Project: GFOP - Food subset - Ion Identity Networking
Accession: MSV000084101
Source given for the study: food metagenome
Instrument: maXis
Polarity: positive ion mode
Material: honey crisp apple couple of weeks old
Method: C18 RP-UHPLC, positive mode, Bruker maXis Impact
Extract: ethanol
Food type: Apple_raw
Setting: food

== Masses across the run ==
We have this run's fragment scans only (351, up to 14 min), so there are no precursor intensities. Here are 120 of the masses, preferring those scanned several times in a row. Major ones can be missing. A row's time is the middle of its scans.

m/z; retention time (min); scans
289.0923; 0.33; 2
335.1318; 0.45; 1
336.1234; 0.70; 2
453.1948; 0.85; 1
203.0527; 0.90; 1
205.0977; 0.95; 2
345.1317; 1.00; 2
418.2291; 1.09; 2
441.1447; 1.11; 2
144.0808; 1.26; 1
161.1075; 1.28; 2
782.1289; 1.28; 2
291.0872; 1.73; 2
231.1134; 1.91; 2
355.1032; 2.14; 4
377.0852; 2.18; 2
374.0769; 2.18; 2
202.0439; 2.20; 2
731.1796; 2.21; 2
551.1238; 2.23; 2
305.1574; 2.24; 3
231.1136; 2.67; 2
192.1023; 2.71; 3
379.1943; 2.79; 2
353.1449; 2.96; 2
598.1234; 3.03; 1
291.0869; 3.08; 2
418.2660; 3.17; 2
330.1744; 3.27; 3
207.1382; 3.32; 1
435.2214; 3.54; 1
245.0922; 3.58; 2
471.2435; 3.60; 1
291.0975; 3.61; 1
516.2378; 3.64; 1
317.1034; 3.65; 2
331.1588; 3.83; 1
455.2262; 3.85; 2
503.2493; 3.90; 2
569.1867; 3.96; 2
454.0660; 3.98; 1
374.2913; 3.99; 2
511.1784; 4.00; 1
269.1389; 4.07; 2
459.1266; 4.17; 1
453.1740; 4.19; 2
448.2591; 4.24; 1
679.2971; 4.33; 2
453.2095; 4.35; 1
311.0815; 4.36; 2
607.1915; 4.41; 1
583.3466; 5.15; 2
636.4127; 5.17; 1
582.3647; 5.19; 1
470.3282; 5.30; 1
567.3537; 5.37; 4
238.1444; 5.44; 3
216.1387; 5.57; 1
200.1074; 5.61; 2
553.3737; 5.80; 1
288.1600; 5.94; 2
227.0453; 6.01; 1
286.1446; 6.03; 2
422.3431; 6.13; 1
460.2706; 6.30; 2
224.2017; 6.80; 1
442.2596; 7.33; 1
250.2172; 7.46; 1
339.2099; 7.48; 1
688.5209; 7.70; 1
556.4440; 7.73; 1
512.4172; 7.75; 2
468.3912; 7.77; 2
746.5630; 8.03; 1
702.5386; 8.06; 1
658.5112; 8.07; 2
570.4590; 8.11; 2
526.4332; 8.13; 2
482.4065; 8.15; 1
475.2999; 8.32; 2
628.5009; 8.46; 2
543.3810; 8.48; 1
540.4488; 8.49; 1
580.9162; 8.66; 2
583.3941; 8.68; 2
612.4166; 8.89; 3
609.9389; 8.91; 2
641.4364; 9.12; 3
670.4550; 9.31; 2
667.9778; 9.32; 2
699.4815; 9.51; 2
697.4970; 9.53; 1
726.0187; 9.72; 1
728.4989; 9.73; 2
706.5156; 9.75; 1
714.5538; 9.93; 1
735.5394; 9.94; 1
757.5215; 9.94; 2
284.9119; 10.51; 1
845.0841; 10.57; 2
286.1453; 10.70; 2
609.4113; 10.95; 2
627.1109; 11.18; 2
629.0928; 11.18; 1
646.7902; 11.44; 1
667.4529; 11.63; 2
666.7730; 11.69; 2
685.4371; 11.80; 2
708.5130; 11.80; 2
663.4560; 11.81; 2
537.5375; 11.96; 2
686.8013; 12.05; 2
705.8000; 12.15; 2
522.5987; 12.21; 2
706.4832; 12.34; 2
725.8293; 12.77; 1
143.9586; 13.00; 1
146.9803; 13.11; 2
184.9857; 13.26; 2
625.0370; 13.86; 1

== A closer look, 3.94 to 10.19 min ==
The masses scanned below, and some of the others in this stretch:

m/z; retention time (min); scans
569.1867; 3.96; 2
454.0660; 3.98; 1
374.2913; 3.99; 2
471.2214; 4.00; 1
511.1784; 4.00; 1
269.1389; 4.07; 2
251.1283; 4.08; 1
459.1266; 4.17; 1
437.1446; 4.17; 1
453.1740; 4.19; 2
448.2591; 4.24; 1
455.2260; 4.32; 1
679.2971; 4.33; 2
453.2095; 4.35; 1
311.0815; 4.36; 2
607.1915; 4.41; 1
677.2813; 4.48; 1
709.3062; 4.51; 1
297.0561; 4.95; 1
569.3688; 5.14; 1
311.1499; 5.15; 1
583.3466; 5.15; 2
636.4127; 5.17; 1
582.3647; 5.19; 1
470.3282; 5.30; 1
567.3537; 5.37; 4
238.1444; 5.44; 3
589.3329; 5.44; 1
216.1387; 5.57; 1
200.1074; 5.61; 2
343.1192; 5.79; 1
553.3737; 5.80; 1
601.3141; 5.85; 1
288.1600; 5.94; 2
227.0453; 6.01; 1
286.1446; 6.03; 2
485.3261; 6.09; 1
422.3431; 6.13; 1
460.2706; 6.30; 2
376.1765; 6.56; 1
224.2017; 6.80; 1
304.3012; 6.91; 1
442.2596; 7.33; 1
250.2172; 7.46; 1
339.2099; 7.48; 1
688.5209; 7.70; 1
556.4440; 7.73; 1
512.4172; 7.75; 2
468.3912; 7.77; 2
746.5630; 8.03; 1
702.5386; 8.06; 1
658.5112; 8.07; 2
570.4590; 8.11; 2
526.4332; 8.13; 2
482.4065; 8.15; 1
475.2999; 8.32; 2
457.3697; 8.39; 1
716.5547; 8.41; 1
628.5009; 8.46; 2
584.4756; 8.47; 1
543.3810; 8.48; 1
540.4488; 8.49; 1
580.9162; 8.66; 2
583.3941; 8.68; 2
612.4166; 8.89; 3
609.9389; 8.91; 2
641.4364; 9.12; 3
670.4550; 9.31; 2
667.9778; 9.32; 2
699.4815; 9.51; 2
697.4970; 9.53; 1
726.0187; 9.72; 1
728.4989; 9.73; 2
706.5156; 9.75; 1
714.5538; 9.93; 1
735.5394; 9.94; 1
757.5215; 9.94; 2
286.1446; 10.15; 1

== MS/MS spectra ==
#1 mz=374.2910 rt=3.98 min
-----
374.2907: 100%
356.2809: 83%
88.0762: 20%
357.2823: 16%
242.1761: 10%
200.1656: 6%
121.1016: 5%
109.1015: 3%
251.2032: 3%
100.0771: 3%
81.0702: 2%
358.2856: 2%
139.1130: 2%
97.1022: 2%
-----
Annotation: Ion C20H40NO5+, likely [M+H]+ of C20H39NO5; structure open. (p = 0.98).
Assigned peaks: m/z 374.2907 precursor | m/z 356.2809 C20H38NO4+ (loss of H2O) | m/z 242.1761 C13H24NO3+ | m/z 200.1656 C11H22NO2+ | m/z 121.1016 C9H13+ | m/z 88.0762 C4H10NO+

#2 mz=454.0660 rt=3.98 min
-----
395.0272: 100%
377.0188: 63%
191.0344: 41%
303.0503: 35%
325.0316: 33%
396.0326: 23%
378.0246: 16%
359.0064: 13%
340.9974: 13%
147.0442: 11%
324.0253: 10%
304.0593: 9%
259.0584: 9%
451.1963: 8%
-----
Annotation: Tentative formulas, best first: C17H17N3O10P+ 0.10.

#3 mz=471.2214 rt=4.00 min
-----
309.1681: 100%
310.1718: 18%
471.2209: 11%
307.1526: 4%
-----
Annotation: Tentative composition C21H36NaO10+. (p = 0.70).
Assigned peaks: m/z 471.2209 precursor | m/z 309.1681 C15H26NaO5+

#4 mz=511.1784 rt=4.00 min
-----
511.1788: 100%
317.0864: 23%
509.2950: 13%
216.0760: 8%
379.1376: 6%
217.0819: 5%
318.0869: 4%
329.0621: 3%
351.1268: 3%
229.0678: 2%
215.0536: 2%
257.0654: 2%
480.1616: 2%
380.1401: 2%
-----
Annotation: Ion C22H32NaO12+, likely [M+Na]+ of C22H32O12; structure open. (p = 0.94). Class: Organooxygen compounds.
Assigned peaks: m/z 511.1788 precursor | m/z 379.1376 C17H24NaO8+ | m/z 351.1268 C12H24NaO10+ | m/z 317.0864 C13H17O9+ | m/z 257.0654 C11H13O7+ | m/z 229.0678 C8H14NaO6+ | m/z 216.0760 C11H13NaO3+• | m/z 215.0536 C7H12NaO6+

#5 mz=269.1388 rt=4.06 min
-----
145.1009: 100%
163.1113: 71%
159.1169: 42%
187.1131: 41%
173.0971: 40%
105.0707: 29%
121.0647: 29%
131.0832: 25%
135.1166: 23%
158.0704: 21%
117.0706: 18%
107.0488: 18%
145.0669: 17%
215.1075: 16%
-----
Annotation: Ion C14H21O5+, likely [M+H]+ of C14H20O5; structure open. (p = 0.94).
Assigned peaks: m/z 215.1075 C14H15O2+ (loss of 3 H2O) | m/z 187.1131 C13H15O+ | m/z 173.0971 C12H13O+ | m/z 163.1113 C11H15O+ | m/z 159.1169 C12H15+ | m/z 145.1009 C11H13+ | m/z 135.1166 C10H15+ | m/z 121.0647 C8H9O+ | m/z 117.0706 C9H9+ | m/z 107.0488 C7H7O+ | m/z 105.0707 C8H9+

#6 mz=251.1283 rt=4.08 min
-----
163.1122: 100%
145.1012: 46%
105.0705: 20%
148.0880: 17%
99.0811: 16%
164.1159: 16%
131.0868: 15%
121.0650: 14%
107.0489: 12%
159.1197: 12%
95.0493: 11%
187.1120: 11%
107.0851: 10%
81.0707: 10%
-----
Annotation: Ion C14H19O4+, likely [M+H]+ of C14H18O4; structure open. (p = 0.73).
Assigned peaks: m/z 187.1120 C13H15O+ (loss of CH2O2 + H2O) | m/z 163.1122 C11H15O+ (loss of C3H4O3) | m/z 148.0880 C10H12O+• | m/z 145.1012 C11H13+ | m/z 131.0868 C10H11+ | m/z 121.0650 C8H9O+ | m/z 107.0851 C8H11+ | m/z 107.0489 C7H7O+ | m/z 105.0705 C8H9+ | m/z 99.0811 C6H11O+ | m/z 95.0493 C6H7O+ | m/z 81.0707 C6H9+

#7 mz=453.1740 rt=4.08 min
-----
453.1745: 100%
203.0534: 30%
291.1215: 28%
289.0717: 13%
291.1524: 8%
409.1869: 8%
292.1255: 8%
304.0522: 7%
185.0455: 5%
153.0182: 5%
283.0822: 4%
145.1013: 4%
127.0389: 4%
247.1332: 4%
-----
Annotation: Ion C20H30NaO10+, likely [M+Na]+ of C20H30O10; structure open. (p = 0.94).
Assigned peaks: m/z 453.1745 precursor | m/z 291.1215 C14H20NaO5+ | m/z 283.0822 C13H15O7+ | m/z 247.1332 C15H19O3+ | m/z 203.0534 C6H12NaO6+ | m/z 185.0455 C8H9O5+ | m/z 153.0182 C7H5O4+ | m/z 145.1013 C11H13+ | m/z 127.0389 C6H7O3+

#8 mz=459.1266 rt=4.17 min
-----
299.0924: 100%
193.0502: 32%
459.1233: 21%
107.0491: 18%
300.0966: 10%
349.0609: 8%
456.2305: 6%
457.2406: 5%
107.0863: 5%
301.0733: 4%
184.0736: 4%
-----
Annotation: Tentatively Phloridzin, O=C(CCc1ccc(O)cc1)c1c(O)cc(O)cc1OC1OC(CO)C(O)C(O)C1O or a related isomer (C21H24O10, [M+Na]+). (p = 0.68). Class: Flavonoids. Another ion of the same compound would help confirm this.
Assigned peaks: m/z 459.1233 precursor | m/z 299.0924 C17H15O5+ | m/z 193.0502 C10H9O4+ | m/z 107.0863 C8H11+ | m/z 107.0491 C7H7O+

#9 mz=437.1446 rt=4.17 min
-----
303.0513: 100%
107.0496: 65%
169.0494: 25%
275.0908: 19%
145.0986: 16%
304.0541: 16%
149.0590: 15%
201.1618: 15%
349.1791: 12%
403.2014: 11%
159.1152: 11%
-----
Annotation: Elutes with scan 8, and the two masses fit one molecule, C21H24O10, as [M+Na]+ there and [M+H]+ here. Likely Phloridzin, O=C(CCc1ccc(O)cc1)c1c(O)cc(O)cc1OC1OC(CO)C(O)C(O)C1O or a close isomer (C21H24O10, [M+H]+). (p = 0.70). Class: Flavonoids.
Structure candidates for C21H24O10 [M+H]+, most likely first: Phloridzin, O=C(CCc1ccc(O)cc1)c1c(O)cc(O)cc1OC1OC(CO)C(O)C(O)C1O 0.37 | Trilobatin, O=C(CCc1ccc(O)cc1)c1c(O)cc(OC2OC(CO)C(O)C(O)C2O)cc1O 0.10 | not listed 0.53
Assigned peaks: m/z 303.0513 C15H11O7+ | m/z 169.0494 C8H9O4+ | m/z 107.0496 C7H7O+

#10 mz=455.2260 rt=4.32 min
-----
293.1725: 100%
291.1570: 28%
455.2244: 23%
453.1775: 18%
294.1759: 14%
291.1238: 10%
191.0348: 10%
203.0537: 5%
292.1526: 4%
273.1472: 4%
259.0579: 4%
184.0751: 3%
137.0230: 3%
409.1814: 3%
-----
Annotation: Ion C21H36NaO9+, likely [M+Na]+ of C21H36O9; structure open. (p = 0.93).
Assigned peaks: m/z 455.2244 precursor | m/z 293.1725 C15H26NaO4+ | m/z 291.1570 C15H24NaO4+ | m/z 203.0537 C6H12NaO6+ | m/z 191.0348 C10H7O4+

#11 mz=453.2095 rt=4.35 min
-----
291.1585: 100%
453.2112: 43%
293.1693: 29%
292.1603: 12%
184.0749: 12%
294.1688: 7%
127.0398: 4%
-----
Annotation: Ion C21H34NaO9+, likely [M+Na]+ of C21H34O9; structure open.

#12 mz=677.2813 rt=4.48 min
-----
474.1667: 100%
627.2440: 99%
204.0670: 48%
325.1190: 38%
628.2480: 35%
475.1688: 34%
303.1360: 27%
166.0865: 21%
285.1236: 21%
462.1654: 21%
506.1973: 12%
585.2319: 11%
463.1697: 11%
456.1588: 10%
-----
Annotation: Ion C35H41N4O10+, likely [M+H]+ of C35H40N4O10; structure open. (p = 0.99). Class: Tetrapyrroles and derivatives.
Structure candidates for C35H40N4O10 [M+H]+, most likely first: Ep-PxB-3, COC(=O)C1C(=O)c2c([nH]c(Cc3[nH]c(C=O)c(C)c3CCO)c2C)C1c1[nH]c(C=C2NC(=O)C(C(O)CO)=C2C)c(C)c1CCC(=O)O (in silico) 0.11 | not listed 0.89
Assigned peaks: m/z 585.2319 C29H35N3O10+• | m/z 506.1973 C32H28NO5+ | m/z 474.1667 C26H24N3O6+ | m/z 462.1654 C25H24N3O6+ | m/z 456.1588 C28H24O6+• | m/z 325.1190 C18H17N2O4+ | m/z 285.1236 C16H17N2O3+ | m/z 204.0670 C11H10NO3+ | m/z 166.0865 C9H12NO2+

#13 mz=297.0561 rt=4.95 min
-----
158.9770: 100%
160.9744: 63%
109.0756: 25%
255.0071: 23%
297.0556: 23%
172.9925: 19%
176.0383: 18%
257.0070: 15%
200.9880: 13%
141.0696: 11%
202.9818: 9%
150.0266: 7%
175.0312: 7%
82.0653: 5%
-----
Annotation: imazalil, C=CCOC(Cn1ccnc1)c1ccc(Cl)cc1Cl; C14H14Cl2N2O, [M+H]+. No standard was run. (p = 0.99). Class: Benzene and substituted derivatives.
Structure candidates for C14H14Cl2N2O [M+H]+, most likely first: imazalil, C=CCOC(Cn1ccnc1)c1ccc(Cl)cc1Cl 0.99 | not listed 0.01
Assigned peaks: m/z 297.0556 precursor | m/z 200.9880 C9H7Cl2O+ (loss of C5H8N2) | m/z 176.0383 C11H9Cl+• | m/z 175.0312 C11H8Cl+ | m/z 172.9925 C8H7Cl2+ | m/z 158.9770 C7H5Cl2+ | m/z 141.0696 C11H9+ | m/z 109.0756 C6H9N2+ | m/z 82.0653 C5H8N+

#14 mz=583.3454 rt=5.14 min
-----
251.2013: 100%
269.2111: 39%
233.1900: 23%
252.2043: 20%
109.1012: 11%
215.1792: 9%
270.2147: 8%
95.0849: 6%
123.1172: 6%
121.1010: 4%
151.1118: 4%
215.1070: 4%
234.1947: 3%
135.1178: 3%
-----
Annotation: By mass alone: 123.1172 C9H15+, 109.1012 C8H13+.

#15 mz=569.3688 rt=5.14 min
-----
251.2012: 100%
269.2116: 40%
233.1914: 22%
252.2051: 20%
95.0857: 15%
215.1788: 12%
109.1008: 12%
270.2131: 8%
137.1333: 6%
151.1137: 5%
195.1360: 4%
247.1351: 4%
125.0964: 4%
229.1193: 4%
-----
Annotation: By mass alone: 137.1333 C10H17+, 95.0857 C7H11+.

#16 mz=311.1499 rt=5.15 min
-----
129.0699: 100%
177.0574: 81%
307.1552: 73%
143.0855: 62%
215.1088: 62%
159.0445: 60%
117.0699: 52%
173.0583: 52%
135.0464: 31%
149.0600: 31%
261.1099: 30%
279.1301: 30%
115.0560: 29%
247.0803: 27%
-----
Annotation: By mass alone: 143.0855 C11H11+, 129.0699 C10H9+, 117.0699 C9H9+.

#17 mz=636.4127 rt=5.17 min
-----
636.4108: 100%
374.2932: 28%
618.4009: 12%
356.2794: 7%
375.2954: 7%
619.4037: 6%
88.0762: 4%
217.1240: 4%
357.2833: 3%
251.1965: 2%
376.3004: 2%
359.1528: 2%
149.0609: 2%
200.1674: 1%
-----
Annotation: Losses from the precursor: H2O to 618.4009. By mass alone: 88.0762 C4H10NO+.

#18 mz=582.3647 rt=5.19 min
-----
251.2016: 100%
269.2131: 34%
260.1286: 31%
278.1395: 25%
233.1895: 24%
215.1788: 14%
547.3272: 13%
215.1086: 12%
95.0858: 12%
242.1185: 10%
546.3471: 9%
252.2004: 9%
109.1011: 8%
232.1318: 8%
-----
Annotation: Tentative composition C31H52NO9+. (p = 0.52).
Assigned peaks: m/z 547.3272 C31H47O8+ (loss of H2O + NH3) | m/z 278.1395 C15H20NO4+ | m/z 260.1286 C15H18NO3+ | m/z 251.2016 C16H27O2+ | m/z 242.1185 C15H16NO2+ | m/z 109.1011 C8H13+ | m/z 95.0858 C7H11+

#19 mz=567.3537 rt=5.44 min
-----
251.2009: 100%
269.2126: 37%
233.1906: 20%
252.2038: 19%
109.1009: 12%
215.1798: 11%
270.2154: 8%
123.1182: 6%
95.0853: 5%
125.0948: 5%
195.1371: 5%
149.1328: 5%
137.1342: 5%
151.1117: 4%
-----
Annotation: Tentative composition C31H51O9+. (p = 0.69).
Structure candidates for C31H50O9 [M+H]+, most likely first: CC1(CO)C2CC3(C(C=O)CCC13)C(OC(=O)CCCCCCCC(O)C(O)CCCCCCO)C=C2C(=O)O 0.18 | not listed 0.82
Assigned peaks: m/z 269.2126 C16H29O3+ | m/z 251.2009 C16H27O2+ | m/z 233.1906 C16H25O+ | m/z 215.1798 C16H23+ | m/z 151.1117 C10H15O+ | m/z 149.1328 C11H17+ | m/z 109.1009 C8H13+ | m/z 95.0853 C7H11+

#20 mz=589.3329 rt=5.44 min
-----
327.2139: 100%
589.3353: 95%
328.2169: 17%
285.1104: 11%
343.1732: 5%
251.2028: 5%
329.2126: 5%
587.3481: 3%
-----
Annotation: Tentatively CC1(CO)C2CC3(C(C=O)CCC13)C(OC(=O)CCCCCCCC(O)C(O)CCCCCCO)C=C2C(=O)O or a related isomer (C31H50O9, [M+Na]+). (p = 0.55).
Assigned peaks: m/z 589.3353 precursor | m/z 343.1732 C15H28NaO7+ | m/z 329.2126 C21H29O3+ | m/z 327.2139 C16H32NaO5+ | m/z 285.1104 C15H18NaO4+

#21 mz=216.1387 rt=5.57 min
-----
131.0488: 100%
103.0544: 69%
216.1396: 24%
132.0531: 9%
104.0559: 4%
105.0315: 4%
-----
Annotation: The ion is C14H18NO+. (p = 1.00). Class: Cinnamic acids and derivatives.
Assigned peaks: m/z 216.1396 precursor | m/z 131.0488 C9H7O+ (loss of C5H11N) | m/z 103.0544 C8H7+

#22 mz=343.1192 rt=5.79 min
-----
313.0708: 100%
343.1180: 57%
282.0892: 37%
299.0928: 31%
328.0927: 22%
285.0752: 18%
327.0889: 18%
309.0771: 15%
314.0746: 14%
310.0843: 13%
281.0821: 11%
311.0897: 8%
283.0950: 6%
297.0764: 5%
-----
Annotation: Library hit: Scutellarein tetramethyl ether; C19H18O6; [M+H]+; COc1ccc(-c2cc(=O)c3c(OC)c(OC)c(OC)cc3o2)cc1. Compound class: Phenylpropanoids and polyketides / Flavonoids.
Assigned peaks: m/z 343.1180 precursor | m/z 313.0708 C17H13O6+ (loss of C2H6) | m/z 310.0843 C18H14O5+• | m/z 309.0771 C18H13O5+ | m/z 299.0928 C17H15O5+ (loss of C2H4O) | m/z 297.0764 C17H13O5+ (loss of C2H6O) | m/z 282.0892 C17H14O4+• | m/z 281.0821 C17H13O4+ (loss of C2H6O2)

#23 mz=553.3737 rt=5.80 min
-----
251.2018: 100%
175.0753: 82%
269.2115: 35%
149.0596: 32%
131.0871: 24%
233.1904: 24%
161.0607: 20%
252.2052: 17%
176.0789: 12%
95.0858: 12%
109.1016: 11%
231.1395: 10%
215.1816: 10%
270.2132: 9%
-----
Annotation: The ion is C31H53O8+. (p = 0.92).
Assigned peaks: m/z 269.2115 C16H29O3+ | m/z 251.2018 C16H27O2+ | m/z 233.1904 C16H25O+ | m/z 231.1395 C15H19O2+ | m/z 175.0753 C11H11O2+ | m/z 161.0607 C10H9O2+ | m/z 149.0596 C9H9O2+ | m/z 109.1016 C8H13+ | m/z 95.0858 C7H11+

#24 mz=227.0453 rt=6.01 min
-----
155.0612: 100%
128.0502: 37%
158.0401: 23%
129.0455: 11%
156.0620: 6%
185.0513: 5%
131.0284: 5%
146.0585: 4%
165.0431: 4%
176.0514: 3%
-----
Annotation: Tentative formulas, best first: C12H7N2O3+ 0.50. Top candidate: [M+H]+ of C12H6N2O3. Under C12H7N2O3+: assigned ions: 155.0612 C10H7N2+, 129.0455 C8H5N2+, 128.0502 C9H6N+.

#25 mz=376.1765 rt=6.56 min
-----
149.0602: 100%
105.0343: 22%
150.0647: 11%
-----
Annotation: Triethylene glycol dibenzoate, O=C(OCCOCCOCCOC(=O)c1ccccc1)c1ccccc1; C20H22O6, [M+NH4]+. No standard was run. (p = 0.97). Class: Benzene and substituted derivatives.
Structure candidates for C20H22O6 [M+NH4]+, most likely first: Triethylene glycol dibenzoate, O=C(OCCOCCOCCOC(=O)c1ccccc1)c1ccccc1 0.97 | not listed 0.03
Assigned peaks: m/z 149.0602 C9H9O2+ (*CCOC(=O)c1ccccc1) | m/z 105.0343 C7H5O+ benzoyl

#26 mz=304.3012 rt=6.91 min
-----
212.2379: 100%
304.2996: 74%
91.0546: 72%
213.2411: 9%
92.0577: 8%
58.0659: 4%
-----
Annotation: [M]+ of C21H38N: Benzododecinium, CCCCCCCCCCCC[N+](C)(C)Cc1ccccc1, or an isomer much like it. (p = 0.93). Class: Benzene and substituted derivatives.
Assigned peaks: m/z 304.2996 precursor | m/z 212.2379 C14H30N+ (loss of C7H8) | m/z 91.0546 C7H7+ | m/z 58.0659 C3H8N+

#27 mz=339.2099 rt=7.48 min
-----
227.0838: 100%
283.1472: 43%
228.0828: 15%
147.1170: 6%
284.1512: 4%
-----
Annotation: Losses from the precursor: C4H8 to 283.1472. By mass alone: 147.1170 C11H15+.

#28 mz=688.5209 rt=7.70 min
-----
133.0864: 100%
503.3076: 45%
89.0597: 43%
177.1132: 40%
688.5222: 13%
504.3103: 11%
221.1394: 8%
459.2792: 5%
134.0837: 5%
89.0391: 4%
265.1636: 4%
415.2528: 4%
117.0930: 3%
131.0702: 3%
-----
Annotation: Ion C34H74NO12+, likely [M+NH4]+ of C34H70O12; structure open. (p = 0.87). Class: Organooxygen compounds.
Structure candidates for C34H70O12 [M+NH4]+, most likely first: CCCCCCCCCCCCOCCOCCOCCOCCOCCOCCOCCOCCOCCOCCOCCO 0.36 | CCCCCCCCCCC(C)OCCOCCOCCOCCOCCOCCOCCOCCOCCOCCOCCO (in silico) 0.04 | not listed 0.60
Assigned peaks: m/z 688.5222 precursor | m/z 503.3076 C22H47O12+ | m/z 221.1394 C10H21O5+ | m/z 177.1132 C8H17O4+ | m/z 133.0864 C6H13O3+ | m/z 89.0597 C4H9O2+ | m/z 89.0391 C7H5+

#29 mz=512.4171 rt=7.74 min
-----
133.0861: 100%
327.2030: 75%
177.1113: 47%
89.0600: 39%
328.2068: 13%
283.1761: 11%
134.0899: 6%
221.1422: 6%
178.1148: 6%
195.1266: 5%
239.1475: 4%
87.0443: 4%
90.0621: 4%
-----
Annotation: Ion C26H58NO8+, likely [M+NH4]+ of C26H54O8; structure open. (p = 0.94). Class: Organooxygen compounds.
Structure candidates for C26H54O8 [M+NH4]+, most likely first: Dodecylheptaglycol, CCCCCCCCCCCCOCCOCCOCCOCCOCCOCCOCCO 0.38 | CCCCCCCCCCC(C)OCCOCCOCCOCCOCCOCCOCCO (in silico) 0.04 | CCCCCCCC(CCCC)OCCOCCOCCOCCOCCOCCOCCO 0.04 | not listed 0.54
Assigned peaks: m/z 327.2030 C14H31O8+ | m/z 283.1761 C12H27O7+ | m/z 133.0861 C6H13O3+ | m/z 89.0600 C4H9O2+

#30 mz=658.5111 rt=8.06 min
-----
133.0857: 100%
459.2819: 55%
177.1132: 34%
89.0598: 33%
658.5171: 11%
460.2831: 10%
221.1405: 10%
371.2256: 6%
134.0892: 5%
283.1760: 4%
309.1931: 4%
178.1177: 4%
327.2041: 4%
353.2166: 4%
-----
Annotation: Ion C33H72NO11+, likely [M+NH4]+ of C33H68O11; structure open. (p = 0.91). Class: Organooxygen compounds.
Structure candidates for C33H68O11 [M+NH4]+, most likely first: CCCCCCCCCCCC(C)OCCOCCOCCOCCOCCOCCOCCOCCOCCOCCO 0.13 | C13-Alcohol-10-ethoxylate, CCCCCCCCCCCCCOCCOCCOCCOCCOCCOCCOCCOCCOCCOCCO 0.11 | not listed 0.76
Assigned peaks: m/z 658.5171 precursor | m/z 459.2819 C20H43O11+ | m/z 283.1760 C12H27O7+ | m/z 177.1132 C8H17O4+ | m/z 133.0857 C6H13O3+ | m/z 89.0598 C4H9O2+

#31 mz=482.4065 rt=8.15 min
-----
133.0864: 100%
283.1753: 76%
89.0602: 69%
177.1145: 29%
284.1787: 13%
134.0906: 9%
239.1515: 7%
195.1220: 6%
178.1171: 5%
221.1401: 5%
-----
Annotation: The ion is C25H56NO7+. (p = 0.96). Class: Organooxygen compounds.
Assigned peaks: m/z 283.1753 C12H27O7+

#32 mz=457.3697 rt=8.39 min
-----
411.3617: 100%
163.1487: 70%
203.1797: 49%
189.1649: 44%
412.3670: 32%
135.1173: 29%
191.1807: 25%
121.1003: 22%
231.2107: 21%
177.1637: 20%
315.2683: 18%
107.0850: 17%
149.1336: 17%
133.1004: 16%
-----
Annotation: Ion C30H49O3+, likely [M+H]+ of C30H48O3; structure open. (p = 0.95). Class: Prenol lipids.
Assigned peaks: m/z 411.3617 C29H47O+ (loss of CH2O2) | m/z 315.2683 C22H35O+ | m/z 231.2107 C17H27+ | m/z 203.1797 C15H23+ | m/z 191.1807 C14H23+ | m/z 189.1649 C14H21+ | m/z 177.1637 C13H21+ | m/z 163.1487 C12H19+ | m/z 149.1336 C11H17+ | m/z 135.1173 C10H15+ | m/z 107.0850 C8H11+

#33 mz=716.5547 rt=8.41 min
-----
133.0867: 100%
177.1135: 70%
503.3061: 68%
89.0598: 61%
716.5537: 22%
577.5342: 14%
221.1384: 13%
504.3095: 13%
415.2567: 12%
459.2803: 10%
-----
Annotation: Ion C36H78NO12+, likely [M+NH4]+ of C36H74O12; structure open. (p = 0.75). Class: Organooxygen compounds.
Structure candidates for C36H74O12 [M+NH4]+, most likely first: CCCCCCCCCCCCCCOCCOCCOCCOCCOCCOCCOCCOCCOCCOCCOCCO 0.46 | not listed 0.54
Assigned peaks: m/z 716.5537 precursor | m/z 503.3061 C22H47O12+ | m/z 459.2803 C20H43O11+ | m/z 221.1384 C10H21O5+ | m/z 177.1135 C8H17O4+ | m/z 133.0867 C6H13O3+ | m/z 89.0598 C4H9O2+

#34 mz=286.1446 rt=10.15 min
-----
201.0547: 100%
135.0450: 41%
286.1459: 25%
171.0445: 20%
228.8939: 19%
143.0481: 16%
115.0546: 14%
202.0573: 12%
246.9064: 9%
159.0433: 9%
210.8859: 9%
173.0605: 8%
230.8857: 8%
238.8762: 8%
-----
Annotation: The ion is C17H20NO3+. (p = 1.00). Class: Benzodioxoles.
Assigned peaks: m/z 286.1459 precursor | m/z 201.0547 C12H9O3+ (loss of C5H11N) | m/z 173.0605 C11H9O2+ | m/z 171.0445 C11H7O2+ | m/z 135.0450 C8H7O2+ | m/z 115.0546 C9H7+

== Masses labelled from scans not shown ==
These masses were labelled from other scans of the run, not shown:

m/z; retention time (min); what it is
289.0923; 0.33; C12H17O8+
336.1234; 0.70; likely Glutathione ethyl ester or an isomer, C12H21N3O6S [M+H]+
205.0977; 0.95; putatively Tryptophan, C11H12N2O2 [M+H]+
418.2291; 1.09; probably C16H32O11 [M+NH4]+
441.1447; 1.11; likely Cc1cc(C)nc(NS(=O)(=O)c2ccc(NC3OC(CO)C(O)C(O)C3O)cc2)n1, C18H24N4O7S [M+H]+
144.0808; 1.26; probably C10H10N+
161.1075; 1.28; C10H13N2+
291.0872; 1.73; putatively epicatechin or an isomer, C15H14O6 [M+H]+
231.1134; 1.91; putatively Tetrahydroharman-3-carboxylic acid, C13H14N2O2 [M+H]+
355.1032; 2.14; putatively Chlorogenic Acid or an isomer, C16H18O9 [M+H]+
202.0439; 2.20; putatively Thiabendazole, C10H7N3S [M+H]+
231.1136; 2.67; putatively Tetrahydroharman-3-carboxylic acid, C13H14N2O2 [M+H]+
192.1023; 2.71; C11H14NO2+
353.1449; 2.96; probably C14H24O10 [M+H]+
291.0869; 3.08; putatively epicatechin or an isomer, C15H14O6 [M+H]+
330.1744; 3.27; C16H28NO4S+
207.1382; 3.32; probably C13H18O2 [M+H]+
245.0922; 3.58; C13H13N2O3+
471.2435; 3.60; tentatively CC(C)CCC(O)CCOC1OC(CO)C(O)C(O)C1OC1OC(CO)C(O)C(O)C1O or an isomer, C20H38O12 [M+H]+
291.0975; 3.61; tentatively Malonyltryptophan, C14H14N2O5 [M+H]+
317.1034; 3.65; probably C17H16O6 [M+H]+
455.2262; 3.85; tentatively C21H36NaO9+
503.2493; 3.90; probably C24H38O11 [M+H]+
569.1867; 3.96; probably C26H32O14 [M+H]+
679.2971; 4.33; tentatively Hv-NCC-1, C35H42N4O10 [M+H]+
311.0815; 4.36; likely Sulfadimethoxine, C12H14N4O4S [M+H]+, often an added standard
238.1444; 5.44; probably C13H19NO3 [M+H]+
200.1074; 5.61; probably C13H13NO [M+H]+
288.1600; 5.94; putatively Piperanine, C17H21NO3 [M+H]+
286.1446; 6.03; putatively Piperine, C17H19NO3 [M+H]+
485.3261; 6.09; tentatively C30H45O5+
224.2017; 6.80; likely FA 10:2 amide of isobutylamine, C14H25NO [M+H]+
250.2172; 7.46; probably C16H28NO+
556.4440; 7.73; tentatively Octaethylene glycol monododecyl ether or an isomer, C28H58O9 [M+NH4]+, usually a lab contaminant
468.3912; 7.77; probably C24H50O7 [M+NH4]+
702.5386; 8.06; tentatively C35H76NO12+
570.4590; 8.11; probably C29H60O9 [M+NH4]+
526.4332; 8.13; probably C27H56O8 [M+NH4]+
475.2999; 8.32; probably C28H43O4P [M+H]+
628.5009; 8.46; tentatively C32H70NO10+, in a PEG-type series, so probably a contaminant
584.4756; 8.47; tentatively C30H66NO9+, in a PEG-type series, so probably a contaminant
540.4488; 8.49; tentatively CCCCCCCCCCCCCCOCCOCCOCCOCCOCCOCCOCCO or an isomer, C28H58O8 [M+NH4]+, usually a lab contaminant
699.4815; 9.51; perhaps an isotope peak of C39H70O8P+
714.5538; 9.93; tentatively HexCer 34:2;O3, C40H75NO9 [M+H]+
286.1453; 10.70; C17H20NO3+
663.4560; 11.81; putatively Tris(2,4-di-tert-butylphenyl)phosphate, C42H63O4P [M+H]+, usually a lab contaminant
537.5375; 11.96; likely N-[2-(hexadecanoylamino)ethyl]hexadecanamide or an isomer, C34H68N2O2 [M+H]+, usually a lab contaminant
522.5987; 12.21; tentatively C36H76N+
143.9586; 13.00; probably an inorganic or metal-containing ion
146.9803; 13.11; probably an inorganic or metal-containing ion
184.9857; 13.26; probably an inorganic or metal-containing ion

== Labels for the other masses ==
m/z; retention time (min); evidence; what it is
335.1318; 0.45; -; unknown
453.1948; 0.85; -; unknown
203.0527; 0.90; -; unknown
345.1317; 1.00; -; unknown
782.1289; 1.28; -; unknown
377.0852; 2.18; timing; probably [M+Na]+ of the molecule that gives 355.1032 (putatively Chlorogenic Acid or an isomer)
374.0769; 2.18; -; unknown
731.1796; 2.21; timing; probably [2M+Na]+ of the molecule that gives 355.1032 (putatively Chlorogenic Acid or an isomer)
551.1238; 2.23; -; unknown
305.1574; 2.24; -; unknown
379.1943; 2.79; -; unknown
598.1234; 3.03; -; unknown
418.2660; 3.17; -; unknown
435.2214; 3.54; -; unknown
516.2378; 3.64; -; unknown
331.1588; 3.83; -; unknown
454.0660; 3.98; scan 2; unknown
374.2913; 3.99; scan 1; probably C20H39NO5 [M+H]+
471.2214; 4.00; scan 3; tentatively C21H36NaO10+
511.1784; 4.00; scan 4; probably C22H32O12 [M+Na]+
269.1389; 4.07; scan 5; probably C14H20O5 [M+H]+
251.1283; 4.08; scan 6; probably C14H18O4 [M+H]+
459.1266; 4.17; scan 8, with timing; probably [M+Na]+ of the molecule that gives 437.1446 (likely Phloridzin or an isomer)
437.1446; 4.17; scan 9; likely Phloridzin or an isomer, C21H24O10 [M+H]+
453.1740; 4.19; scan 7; probably C20H30O10 [M+Na]+
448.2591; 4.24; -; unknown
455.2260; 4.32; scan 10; probably C21H36O9 [M+Na]+
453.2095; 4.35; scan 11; probably C21H34O9 [M+Na]+
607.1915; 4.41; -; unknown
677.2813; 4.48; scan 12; probably C35H40N4O10 [M+H]+
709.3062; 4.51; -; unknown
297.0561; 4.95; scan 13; imazalil, C14H14Cl2N2O [M+H]+
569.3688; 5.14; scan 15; unknown
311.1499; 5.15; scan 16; unknown
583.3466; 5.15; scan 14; unknown
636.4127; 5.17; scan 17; unknown
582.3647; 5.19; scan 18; tentatively C31H52NO9+
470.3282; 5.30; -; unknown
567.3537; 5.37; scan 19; tentatively C31H51O9+
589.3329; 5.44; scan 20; tentatively CC1(CO)C2CC3(C(C=O)CCC13)C(OC(=O)CCCCCCCC(O)C(O)CCCCCCO)C=C2C(=O)O or an isomer, C31H50O9 [M+Na]+
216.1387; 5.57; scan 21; C14H18NO+
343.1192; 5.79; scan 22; putatively Scutellarein tetramethyl ether, C19H18O6 [M+H]+
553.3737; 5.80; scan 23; C31H53O8+
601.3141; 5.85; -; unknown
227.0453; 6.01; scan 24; unknown
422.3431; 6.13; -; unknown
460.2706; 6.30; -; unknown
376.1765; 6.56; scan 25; Triethylene glycol dibenzoate, C20H22O6 [M+NH4]+, usually a lab contaminant
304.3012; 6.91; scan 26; Benzododecinium or an isomer, C21H38N [M]+, usually a lab contaminant
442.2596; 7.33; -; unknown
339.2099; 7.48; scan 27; unknown
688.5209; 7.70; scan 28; probably C34H70O12 [M+NH4]+
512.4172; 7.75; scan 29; probably C26H54O8 [M+NH4]+
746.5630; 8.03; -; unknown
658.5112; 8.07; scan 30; probably C33H68O11 [M+NH4]+
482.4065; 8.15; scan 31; C25H56NO7+
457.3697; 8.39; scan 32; probably C30H48O3 [M+H]+
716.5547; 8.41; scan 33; probably C36H74O12 [M+NH4]+, in a PEG-type series, so probably a contaminant
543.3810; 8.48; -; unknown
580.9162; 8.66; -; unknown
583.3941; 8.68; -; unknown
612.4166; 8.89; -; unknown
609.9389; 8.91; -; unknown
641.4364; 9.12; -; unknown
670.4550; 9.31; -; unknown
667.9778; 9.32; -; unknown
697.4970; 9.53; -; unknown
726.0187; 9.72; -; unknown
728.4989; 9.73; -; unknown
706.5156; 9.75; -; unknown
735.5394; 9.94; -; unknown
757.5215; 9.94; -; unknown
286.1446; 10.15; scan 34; C17H20NO3+
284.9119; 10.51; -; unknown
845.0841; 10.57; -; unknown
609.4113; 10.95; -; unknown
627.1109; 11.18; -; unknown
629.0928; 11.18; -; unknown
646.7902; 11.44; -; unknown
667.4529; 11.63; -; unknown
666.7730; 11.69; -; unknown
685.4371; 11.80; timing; probably [M+Na]+ of the molecule that gives 663.4560 (putatively Tris(2,4-di-tert-butylphenyl)phosphate), usually a lab contaminant
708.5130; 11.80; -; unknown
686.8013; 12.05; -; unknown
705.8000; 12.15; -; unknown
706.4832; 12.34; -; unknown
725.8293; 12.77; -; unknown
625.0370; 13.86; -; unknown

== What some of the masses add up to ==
- At 2.14 min, 3 masses probably come from one molecule, putatively Chlorogenic Acid or an isomer (C16H18O9): 355.1032 [M+H]+, 377.0852 [M+Na]+ and 731.1796 [2M+Na]+.
- At 4.17 min, 2 masses probably come from one molecule, likely Phloridzin or an isomer (C21H24O10): 437.1446 [M+H]+ and 459.1266 [M+Na]+.
- At 11.81 min, 2 masses probably come from one molecule, putatively Tris(2,4-di-tert-butylphenyl)phosphate (C42H63O4P), usually a lab contaminant: 663.4560 [M+H]+ and 685.4371 [M+Na]+.